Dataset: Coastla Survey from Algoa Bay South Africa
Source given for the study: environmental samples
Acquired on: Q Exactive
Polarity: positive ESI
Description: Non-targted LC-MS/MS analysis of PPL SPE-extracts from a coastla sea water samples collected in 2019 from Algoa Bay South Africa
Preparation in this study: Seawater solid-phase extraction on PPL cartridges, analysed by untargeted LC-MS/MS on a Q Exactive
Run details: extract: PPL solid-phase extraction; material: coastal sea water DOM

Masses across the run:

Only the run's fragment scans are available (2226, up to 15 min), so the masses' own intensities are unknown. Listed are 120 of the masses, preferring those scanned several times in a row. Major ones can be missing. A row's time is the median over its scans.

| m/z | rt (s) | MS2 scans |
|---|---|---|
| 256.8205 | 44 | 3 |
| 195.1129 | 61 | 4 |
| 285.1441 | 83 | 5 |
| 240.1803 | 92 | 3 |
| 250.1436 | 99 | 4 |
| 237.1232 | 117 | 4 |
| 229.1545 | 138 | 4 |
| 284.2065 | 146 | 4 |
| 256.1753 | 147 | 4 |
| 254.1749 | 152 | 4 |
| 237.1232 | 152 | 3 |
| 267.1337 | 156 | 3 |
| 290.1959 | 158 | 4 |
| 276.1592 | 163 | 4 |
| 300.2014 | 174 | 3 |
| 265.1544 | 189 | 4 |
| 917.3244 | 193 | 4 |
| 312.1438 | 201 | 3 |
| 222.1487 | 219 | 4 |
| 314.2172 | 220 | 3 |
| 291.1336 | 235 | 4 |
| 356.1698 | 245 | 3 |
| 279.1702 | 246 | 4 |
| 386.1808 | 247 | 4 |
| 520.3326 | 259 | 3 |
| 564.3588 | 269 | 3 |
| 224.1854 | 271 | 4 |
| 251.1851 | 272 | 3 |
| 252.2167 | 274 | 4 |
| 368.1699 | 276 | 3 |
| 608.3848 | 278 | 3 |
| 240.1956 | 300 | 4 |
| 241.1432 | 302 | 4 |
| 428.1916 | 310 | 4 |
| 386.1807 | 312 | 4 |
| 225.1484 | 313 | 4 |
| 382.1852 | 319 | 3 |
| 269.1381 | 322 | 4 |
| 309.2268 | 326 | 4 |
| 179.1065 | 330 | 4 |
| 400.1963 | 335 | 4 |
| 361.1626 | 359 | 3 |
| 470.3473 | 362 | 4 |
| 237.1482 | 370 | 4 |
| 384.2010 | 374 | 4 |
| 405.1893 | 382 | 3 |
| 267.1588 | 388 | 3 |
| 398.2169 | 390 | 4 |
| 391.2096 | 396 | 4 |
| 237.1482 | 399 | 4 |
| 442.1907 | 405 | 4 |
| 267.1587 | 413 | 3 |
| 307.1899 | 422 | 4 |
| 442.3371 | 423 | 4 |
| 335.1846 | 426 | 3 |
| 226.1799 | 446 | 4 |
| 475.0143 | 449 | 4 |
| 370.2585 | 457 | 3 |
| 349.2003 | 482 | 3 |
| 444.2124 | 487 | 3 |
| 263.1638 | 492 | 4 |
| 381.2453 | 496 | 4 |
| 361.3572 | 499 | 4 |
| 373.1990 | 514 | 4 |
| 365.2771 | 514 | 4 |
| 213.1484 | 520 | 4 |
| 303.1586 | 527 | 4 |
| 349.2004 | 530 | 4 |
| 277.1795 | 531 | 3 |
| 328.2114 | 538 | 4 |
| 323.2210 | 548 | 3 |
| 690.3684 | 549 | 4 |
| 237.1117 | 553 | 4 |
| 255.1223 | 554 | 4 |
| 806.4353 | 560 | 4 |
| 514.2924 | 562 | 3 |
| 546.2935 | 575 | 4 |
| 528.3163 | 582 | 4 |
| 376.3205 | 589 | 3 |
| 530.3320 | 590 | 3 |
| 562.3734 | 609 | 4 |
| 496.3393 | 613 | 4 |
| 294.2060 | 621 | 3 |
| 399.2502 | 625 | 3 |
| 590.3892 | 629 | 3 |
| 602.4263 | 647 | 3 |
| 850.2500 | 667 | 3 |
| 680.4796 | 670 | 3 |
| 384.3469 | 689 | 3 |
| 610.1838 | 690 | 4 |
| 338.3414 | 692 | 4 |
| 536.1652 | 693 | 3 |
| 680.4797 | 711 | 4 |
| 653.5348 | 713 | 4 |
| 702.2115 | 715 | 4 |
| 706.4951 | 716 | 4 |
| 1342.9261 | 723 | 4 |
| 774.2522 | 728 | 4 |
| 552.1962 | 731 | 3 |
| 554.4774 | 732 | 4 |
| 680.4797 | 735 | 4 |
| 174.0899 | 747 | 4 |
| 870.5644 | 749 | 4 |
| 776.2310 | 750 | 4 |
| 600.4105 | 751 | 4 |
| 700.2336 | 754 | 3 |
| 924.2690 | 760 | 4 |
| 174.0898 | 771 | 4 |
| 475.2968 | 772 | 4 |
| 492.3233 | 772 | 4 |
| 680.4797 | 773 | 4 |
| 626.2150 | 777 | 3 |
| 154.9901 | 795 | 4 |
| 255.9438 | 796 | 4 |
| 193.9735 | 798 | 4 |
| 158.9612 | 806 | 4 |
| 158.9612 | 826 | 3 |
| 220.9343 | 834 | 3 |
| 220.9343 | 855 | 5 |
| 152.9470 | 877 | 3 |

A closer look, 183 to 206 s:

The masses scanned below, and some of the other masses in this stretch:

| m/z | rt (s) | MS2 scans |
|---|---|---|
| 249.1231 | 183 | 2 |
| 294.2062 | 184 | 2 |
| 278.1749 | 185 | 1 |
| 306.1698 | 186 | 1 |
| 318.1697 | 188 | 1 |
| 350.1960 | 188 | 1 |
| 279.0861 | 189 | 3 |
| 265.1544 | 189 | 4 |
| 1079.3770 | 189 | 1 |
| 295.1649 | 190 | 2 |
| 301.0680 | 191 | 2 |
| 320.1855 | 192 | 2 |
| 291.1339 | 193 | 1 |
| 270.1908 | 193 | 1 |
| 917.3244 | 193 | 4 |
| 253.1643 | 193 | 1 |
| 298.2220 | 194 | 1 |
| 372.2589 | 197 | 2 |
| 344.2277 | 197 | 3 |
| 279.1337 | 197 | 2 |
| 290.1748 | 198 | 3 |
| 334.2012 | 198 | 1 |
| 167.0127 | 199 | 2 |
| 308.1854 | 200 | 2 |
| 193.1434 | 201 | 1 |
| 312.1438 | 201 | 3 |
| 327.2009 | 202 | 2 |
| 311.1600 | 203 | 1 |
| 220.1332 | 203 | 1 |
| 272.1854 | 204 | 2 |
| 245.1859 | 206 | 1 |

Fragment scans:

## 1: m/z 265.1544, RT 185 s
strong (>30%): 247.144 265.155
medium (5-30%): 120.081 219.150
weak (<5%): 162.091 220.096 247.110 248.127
Composition C14H21N2O3+; not identified further. (p = 1.00).
Peaks: 265.155 precursor; 247.144 C14H19N2O2+ (loss of H2O); 219.150 C13H19N2O+ (loss of CH2O2); 162.091 C10H12NO+; 120.081 C8H10N+

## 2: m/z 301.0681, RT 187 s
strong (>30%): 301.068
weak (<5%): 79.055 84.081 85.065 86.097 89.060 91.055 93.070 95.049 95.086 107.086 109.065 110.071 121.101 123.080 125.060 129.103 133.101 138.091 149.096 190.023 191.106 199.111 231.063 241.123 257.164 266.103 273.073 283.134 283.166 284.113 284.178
Precursor loses CO to 273.073. Low-mass fragments fit 149.096 C10H13O+, 133.101 C10H13+, 129.103 C6H13N2O+, 125.060 C7H9O2+, 123.080 C8H11O+, 110.071 C5H8N3+, 109.065 C7H9O+, 107.086 C8H11+, 95.086 C7H11+, 95.049 C6H7O+, 93.070 C7H9+, 91.055 C7H7+, 89.060 C4H9O2+, 86.097 C5H12N+, 85.065 C5H9O+, 84.081 C5H10N+, 79.055 C6H7+.

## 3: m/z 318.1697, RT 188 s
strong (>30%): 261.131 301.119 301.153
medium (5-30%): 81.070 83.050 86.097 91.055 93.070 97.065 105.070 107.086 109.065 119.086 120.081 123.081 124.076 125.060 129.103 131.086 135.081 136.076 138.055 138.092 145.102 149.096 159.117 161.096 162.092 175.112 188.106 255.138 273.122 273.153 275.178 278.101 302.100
Best ion formula, uncertain: C18H24NO4+. Much of the strong signal is not assigned to this ion.

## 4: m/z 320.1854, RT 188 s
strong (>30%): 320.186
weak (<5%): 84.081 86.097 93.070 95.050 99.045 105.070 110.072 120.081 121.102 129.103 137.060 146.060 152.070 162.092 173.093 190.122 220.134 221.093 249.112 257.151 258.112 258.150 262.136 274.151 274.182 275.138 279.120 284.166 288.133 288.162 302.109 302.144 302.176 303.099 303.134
Composition C18H26NO4+; not identified further.

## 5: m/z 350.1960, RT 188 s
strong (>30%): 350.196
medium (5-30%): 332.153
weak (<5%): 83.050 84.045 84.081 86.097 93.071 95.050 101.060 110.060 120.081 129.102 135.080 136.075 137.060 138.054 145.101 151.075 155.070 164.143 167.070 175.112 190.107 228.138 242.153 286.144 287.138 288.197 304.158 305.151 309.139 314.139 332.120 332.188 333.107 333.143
Best ion formula, uncertain: C19H28NO5+.

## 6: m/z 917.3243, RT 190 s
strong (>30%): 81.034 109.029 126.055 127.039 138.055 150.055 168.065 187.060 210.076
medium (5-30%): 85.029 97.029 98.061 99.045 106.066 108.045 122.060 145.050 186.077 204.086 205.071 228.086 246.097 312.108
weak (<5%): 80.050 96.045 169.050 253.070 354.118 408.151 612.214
C36H57N2O25+; most likely C36H56N2O25 as [M+H]+. No structure assigned. (p = 0.71).
Peaks: 612.214 C24H38NO17+; 408.151 C16H26NO11+; 354.118 C16H20NO8+; 312.108 C14H18NO7+; 253.070 C12H13O6+; 246.097 C10H16NO6+; 210.076 C10H12NO4+; 205.071 C8H13O6+; 187.060 C8H11O5+; 186.077 C8H12NO4+; 169.050 C8H9O4+; 168.065 C8H10NO3+; 150.055 C8H8NO2+; 145.050 C6H9O4+; 138.055 C7H8NO2+; 127.039 C6H7O3+; 126.055 C6H8NO2+; 122.060 C7H8NO+; 109.029 C6H5O2+; 108.045 C6H6NO+; 106.066 C7H8N+; 99.045 C5H7O2+; 98.061 C5H8NO+; 97.029 C5H5O2+; 96.045 C5H6NO+; 85.029 C4H5O2+; 81.034 C5H5O+; 80.050 C5H6N+

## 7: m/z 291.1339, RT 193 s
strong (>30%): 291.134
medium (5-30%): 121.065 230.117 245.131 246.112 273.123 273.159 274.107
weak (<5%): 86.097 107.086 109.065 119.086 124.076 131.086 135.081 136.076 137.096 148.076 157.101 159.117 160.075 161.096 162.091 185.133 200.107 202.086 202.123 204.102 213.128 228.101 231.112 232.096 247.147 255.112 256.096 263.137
Composition C15H19N2O4+; not identified further. (p = 1.00).
Peaks: 291.134 precursor; 274.107 C15H16NO4+ (loss of NH3); 230.117 C14H16NO2+ (loss of CH3NO2); 204.102 C12H14NO2+ (loss of C3H5NO2); 202.123 C13H16NO+ (loss of C2H3NO3); 202.086 C12H12NO2+ (loss of C3H7NO2); 200.107 C13H14NO+ (loss of C2H5NO3); 185.133 C14H17+; 162.091 C10H12NO+; 161.096 C11H13O+; 159.117 C12H15+; 157.101 C12H13+; 148.076 C9H10NO+; 137.096 C9H13O+; 136.076 C8H10NO+; 135.081 C9H11O+; 131.086 C10H11+; 124.076 C7H10NO+; 121.065 C8H9O+; 119.086 C9H11+; 109.065 C7H9O+; 107.086 C8H11+; 86.097 C5H12N+

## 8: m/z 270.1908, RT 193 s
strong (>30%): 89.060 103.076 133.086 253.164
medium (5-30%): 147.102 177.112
[M+NH4]+ of C11H24O6: 2,5,8,11,14-Pentaoxahexadecan-16-ol, COCCOCCOCCOCCOCCO. (p = 0.95).
Structure candidates for C11H24O6 [M+NH4]+, most likely first: 2,5,8,11,14-Pentaoxahexadecan-16-ol, COCCOCCOCCOCCOCCO, p=0.95; none of these, p=0.05
Peaks: 253.164 C11H25O6+ (loss of NH3); 177.112 C8H17O4+; 147.102 C7H15O3+; 133.086 C6H13O3+; 103.076 C5H11O2+; 89.060 C4H9O2+

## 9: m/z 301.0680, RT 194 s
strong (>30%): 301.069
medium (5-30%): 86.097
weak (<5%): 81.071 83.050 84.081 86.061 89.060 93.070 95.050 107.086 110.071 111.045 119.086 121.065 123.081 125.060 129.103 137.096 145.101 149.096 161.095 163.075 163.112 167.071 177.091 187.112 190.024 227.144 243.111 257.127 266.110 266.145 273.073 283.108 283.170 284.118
Precursor loses CO to 273.073. Low-mass fragments fit 149.096 C10H13O+, 145.101 C11H13+, 129.103 C6H13N2O+, 125.060 C7H9O2+, 123.081 C8H11O+, 121.065 C8H9O+, 119.086 C9H11+, 111.045 C6H7O2+, 110.071 C5H8N3+, 107.086 C8H11+, 95.050 C6H7O+, 93.070 C7H9+, 89.060 C4H9O2+, 86.097 C5H12N+, 86.061 C4H8NO+, 84.081 C5H10N+, 83.050 C5H7O+, 81.071 C6H9+.

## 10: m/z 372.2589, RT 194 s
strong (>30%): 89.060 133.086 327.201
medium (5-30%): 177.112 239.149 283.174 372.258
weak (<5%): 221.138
C16H38NO8+; most likely C16H34O8 as [M+NH4]+. No structure assigned. (p = 0.96).
Structure candidates for C16H34O8 [M+NH4]+, most likely first: CCOCCOCCOCCOCCOCCOCCOCCO, p=0.20; none of these, p=0.80
Peaks: 372.258 precursor; 327.201 C14H31O8+ (loss of C2H7N); 239.149 C10H23O6+; 177.112 C8H17O4+; 133.086 C6H13O3+; 89.060 C4H9O2+

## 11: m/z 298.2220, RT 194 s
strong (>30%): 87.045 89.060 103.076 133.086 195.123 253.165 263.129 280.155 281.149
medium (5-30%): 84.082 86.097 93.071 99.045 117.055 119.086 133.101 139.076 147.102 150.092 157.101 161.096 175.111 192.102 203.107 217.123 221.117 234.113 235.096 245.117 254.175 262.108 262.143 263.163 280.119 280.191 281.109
C13H32NO6+; most likely C13H28O6 as [M+NH4]+. No structure assigned. (p = 0.76).
Peaks: 253.165 C11H25O6+ (loss of C2H7N); 195.123 C8H19O5+; 161.096 C11H13O+; 157.101 C12H13+; 150.092 C9H12NO+; 147.102 C7H15O3+; 139.076 C8H11O2+; 133.101 C10H13+; 133.086 C6H13O3+; 119.086 C9H11+; 117.055 C5H9O3+; 103.076 C5H11O2+; 99.045 C5H7O2+; 93.071 C7H9+; 89.060 C4H9O2+; 87.045 C4H7O2+

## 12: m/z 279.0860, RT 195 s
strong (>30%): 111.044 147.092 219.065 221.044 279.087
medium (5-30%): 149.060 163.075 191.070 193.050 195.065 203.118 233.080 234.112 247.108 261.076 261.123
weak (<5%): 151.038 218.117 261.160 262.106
Best ion formula, uncertain: C14H15O6+. (p = 0.75).
Peaks: 279.087 precursor; 261.076 C14H13O5+ (loss of H2O); 221.044 C11H9O5+ (loss of C3H6O); 219.065 C12H11O4+ (loss of C2H4O2); 195.065 C10H11O4+ (loss of C4H4O2); 193.050 C10H9O4+ (loss of C4H6O2); 191.070 C11H11O3+ (loss of C3H4O3); 163.075 C10H11O2+; 151.038 C8H7O3+; 149.060 C9H9O2+; 111.044 C6H7O2+

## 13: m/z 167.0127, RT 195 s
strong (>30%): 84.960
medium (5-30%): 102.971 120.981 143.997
Reads as inorganic or metal-containing ion. (p = 0.80)

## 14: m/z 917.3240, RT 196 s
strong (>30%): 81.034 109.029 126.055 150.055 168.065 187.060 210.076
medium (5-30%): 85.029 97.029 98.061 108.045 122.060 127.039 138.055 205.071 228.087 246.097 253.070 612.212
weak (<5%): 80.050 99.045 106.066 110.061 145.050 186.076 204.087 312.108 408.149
C36H57N2O25+; most likely C36H56N2O25 as [M+H]+. No structure assigned. (p = 0.71).
Peaks: 312.108 C14H18NO7+; 228.087 C10H14NO5+; 210.076 C10H12NO4+; 205.071 C8H13O6+; 204.087 C8H14NO5+; 187.060 C8H11O5+; 186.076 C8H12NO4+; 168.065 C8H10NO3+; 150.055 C8H8NO2+; 145.050 C6H9O4+; 138.055 C7H8NO2+; 127.039 C6H7O3+; 126.055 C6H8NO2+; 122.060 C7H8NO+; 110.061 C6H8NO+; 109.029 C6H5O2+; 108.045 C6H6NO+; 106.066 C7H8N+; 99.045 C5H7O2+; 98.061 C5H8NO+; 97.029 C5H5O2+; 85.029 C4H5O2+; 81.034 C5H5O+; 80.050 C5H6N+

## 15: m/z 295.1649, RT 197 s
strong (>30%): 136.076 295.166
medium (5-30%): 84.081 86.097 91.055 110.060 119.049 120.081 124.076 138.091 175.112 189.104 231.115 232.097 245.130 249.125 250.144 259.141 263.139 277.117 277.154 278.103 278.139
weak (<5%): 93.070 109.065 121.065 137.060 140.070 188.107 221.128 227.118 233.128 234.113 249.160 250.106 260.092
C15H23N2O4+; most likely C15H22N2O4 as [M+H]+. No structure assigned. (p = 0.93).
Peaks: 295.166 precursor; 278.139 C15H20NO4+ (loss of NH3); 250.144 C14H20NO3+ (loss of CH3NO); 249.160 C14H21N2O2+ (loss of CH2O2); 245.130 C14H17N2O2+; 234.113 C13H16NO3+ (loss of C2H7NO); 233.128 C13H17N2O2+ (loss of C2H6O2); 232.097 C13H14NO3+; 227.118 C14H15N2O+; 221.128 C12H17N2O2+ (loss of C3H6O2); 189.104 C11H13N2O+; 188.107 C12H14NO+; 175.112 C12H15O+; 140.070 C7H10NO2+; 138.091 C8H12NO+; 137.060 C8H9O2+; 136.076 C8H10NO+; 124.076 C7H10NO+; 121.065 C8H9O+; 120.081 C8H10N+; 119.049 C8H7O+; 110.060 C6H8NO+; 109.065 C7H9O+; 93.070 C7H9+; 91.055 C7H7+; 86.097 C5H12N+; 84.081 C5H10N+

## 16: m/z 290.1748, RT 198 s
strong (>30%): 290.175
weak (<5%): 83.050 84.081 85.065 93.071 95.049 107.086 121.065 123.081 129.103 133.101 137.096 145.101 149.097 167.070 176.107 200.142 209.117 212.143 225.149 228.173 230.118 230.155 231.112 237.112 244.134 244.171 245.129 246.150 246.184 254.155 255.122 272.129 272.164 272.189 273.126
Composition C17H24NO3+; not identified further. (p = 0.95).
Peaks: 290.175 precursor; 272.164 C17H22NO2+ (loss of H2O); 254.155 C17H20NO+ (loss of 2 H2O); 246.150 C15H20NO2+ (loss of C2H4O); 244.171 C16H22NO+ (loss of CH2O2); 244.134 C15H18NO2+ (loss of C2H6O); 230.155 C15H20NO+ (loss of C2H4O2); 230.118 C14H16NO2+ (loss of C3H8O); 225.149 C13H21O3+ (loss of C4H3N); 212.143 C15H18N+ (loss of C2H6O3); 209.117 C12H17O3+ (loss of C5H7N); 176.107 C11H14NO+; 167.070 C9H11O3+; 149.097 C10H13O+; 145.101 C11H13+; 137.096 C9H13O+; 133.101 C10H13+; 123.081 C8H11O+; 121.065 C8H9O+; 107.086 C8H11+; 95.049 C6H7O+; 93.071 C7H9+; 85.065 C5H9O+; 84.081 C5H10N+; 83.050 C5H7O+

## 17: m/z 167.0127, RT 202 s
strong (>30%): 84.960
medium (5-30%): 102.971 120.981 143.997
Reads as inorganic or metal-containing ion. (p = 0.80)

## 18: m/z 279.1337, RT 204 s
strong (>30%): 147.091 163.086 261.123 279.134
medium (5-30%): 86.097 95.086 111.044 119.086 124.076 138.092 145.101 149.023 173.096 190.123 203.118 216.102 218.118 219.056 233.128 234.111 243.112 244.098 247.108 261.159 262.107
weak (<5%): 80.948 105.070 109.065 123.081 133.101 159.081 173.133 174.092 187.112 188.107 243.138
Composition C14H19N2O4+; not identified further. (p = 0.91).
Peaks: 279.134 precursor; 247.108 C13H15N2O3+ (loss of CH4O); 244.098 C14H14NO3+ (loss of H2O + NH3); 233.128 C13H17N2O2+ (loss of CH2O2); 218.118 C13H16NO2+ (loss of CH3NO2); 216.102 C13H14NO2+ (loss of CH5NO2); 203.118 C12H15N2O+ (loss of C2H4O3); 190.123 C12H16NO+ (loss of C2H3NO3); 188.107 C12H14NO+ (loss of C2H5NO3); 187.112 C13H15O+ (loss of CH4N2O3); 174.092 C11H12NO+; 173.133 C13H17+; 173.096 C12H13O+; 163.086 C9H11N2O+; 159.081 C11H11O+; 149.023 C8H5O3+; 147.091 C9H11N2+; 145.101 C11H13+; 138.092 C8H12NO+; 133.101 C10H13+; 124.076 C7H10NO+; 123.081 C8H11O+; 119.086 C9H11+; 111.044 C6H7O2+; 109.065 C7H9O+; 105.070 C8H9+; 95.086 C7H11+; 86.097 C5H12N+

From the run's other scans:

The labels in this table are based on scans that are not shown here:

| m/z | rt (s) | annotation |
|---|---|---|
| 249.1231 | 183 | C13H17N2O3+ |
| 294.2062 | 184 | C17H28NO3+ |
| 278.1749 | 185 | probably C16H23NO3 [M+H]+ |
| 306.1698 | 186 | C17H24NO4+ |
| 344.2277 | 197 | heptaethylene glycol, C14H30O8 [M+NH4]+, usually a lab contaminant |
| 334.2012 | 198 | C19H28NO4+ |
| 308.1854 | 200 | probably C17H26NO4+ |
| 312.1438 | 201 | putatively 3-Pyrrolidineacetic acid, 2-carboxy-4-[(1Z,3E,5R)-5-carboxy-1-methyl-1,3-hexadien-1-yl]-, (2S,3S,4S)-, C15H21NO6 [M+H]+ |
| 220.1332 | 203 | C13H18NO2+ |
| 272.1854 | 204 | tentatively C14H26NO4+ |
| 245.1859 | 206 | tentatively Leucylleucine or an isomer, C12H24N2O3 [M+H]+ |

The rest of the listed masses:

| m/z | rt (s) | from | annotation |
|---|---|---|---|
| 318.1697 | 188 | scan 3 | tentatively C18H24NO4+ (the spectrum may be mixed) |
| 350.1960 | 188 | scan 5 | tentatively C19H28NO5+ |
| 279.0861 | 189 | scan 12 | tentatively C14H15O6+ |
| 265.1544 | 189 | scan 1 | C14H21N2O3+ |
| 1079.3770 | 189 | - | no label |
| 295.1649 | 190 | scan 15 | probably C15H22N2O4 [M+H]+ |
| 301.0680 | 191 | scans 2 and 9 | no label |
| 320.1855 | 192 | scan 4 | probably C18H26NO4+ |
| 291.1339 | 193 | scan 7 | C15H19N2O4+ |
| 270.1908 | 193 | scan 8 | 2,5,8,11,14-Pentaoxahexadecan-16-ol, C11H24O6 [M+NH4]+, usually a lab contaminant |
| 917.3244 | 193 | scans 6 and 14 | probably C36H56N2O25 [M+H]+ |
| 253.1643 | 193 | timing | probably [M+H]+ of the molecule that gives 270.1908 (2,5,8,11,14-Pentaoxahexadecan-16-ol), usually a lab contaminant |
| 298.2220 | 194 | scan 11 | probably C13H28O6 [M+NH4]+ |
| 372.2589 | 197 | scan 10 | probably C16H34O8 [M+NH4]+, in a PEG-type series, so probably a contaminant |
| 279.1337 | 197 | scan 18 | C14H19N2O4+ |
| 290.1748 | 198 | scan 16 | C17H24NO3+ |
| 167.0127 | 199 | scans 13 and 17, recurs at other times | probably an inorganic or metal-containing ion (perhaps background, or a peak's tail) |
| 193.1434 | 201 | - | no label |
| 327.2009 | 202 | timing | probably [M+H]+ of the molecule that gives 344.2277 (heptaethylene glycol), usually a lab contaminant |
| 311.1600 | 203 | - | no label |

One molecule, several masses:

- At 193 s, 2 masses probably come from one molecule, 2,5,8,11,14-Pentaoxahexadecan-16-ol (C11H24O6), usually a lab contaminant: 270.1908 [M+NH4]+ and 253.1643 [M+H]+.
- At 197 s, 2 masses probably come from one molecule, heptaethylene glycol (C14H30O8), usually a lab contaminant: 344.2277 [M+NH4]+ and 327.2009 [M+H]+.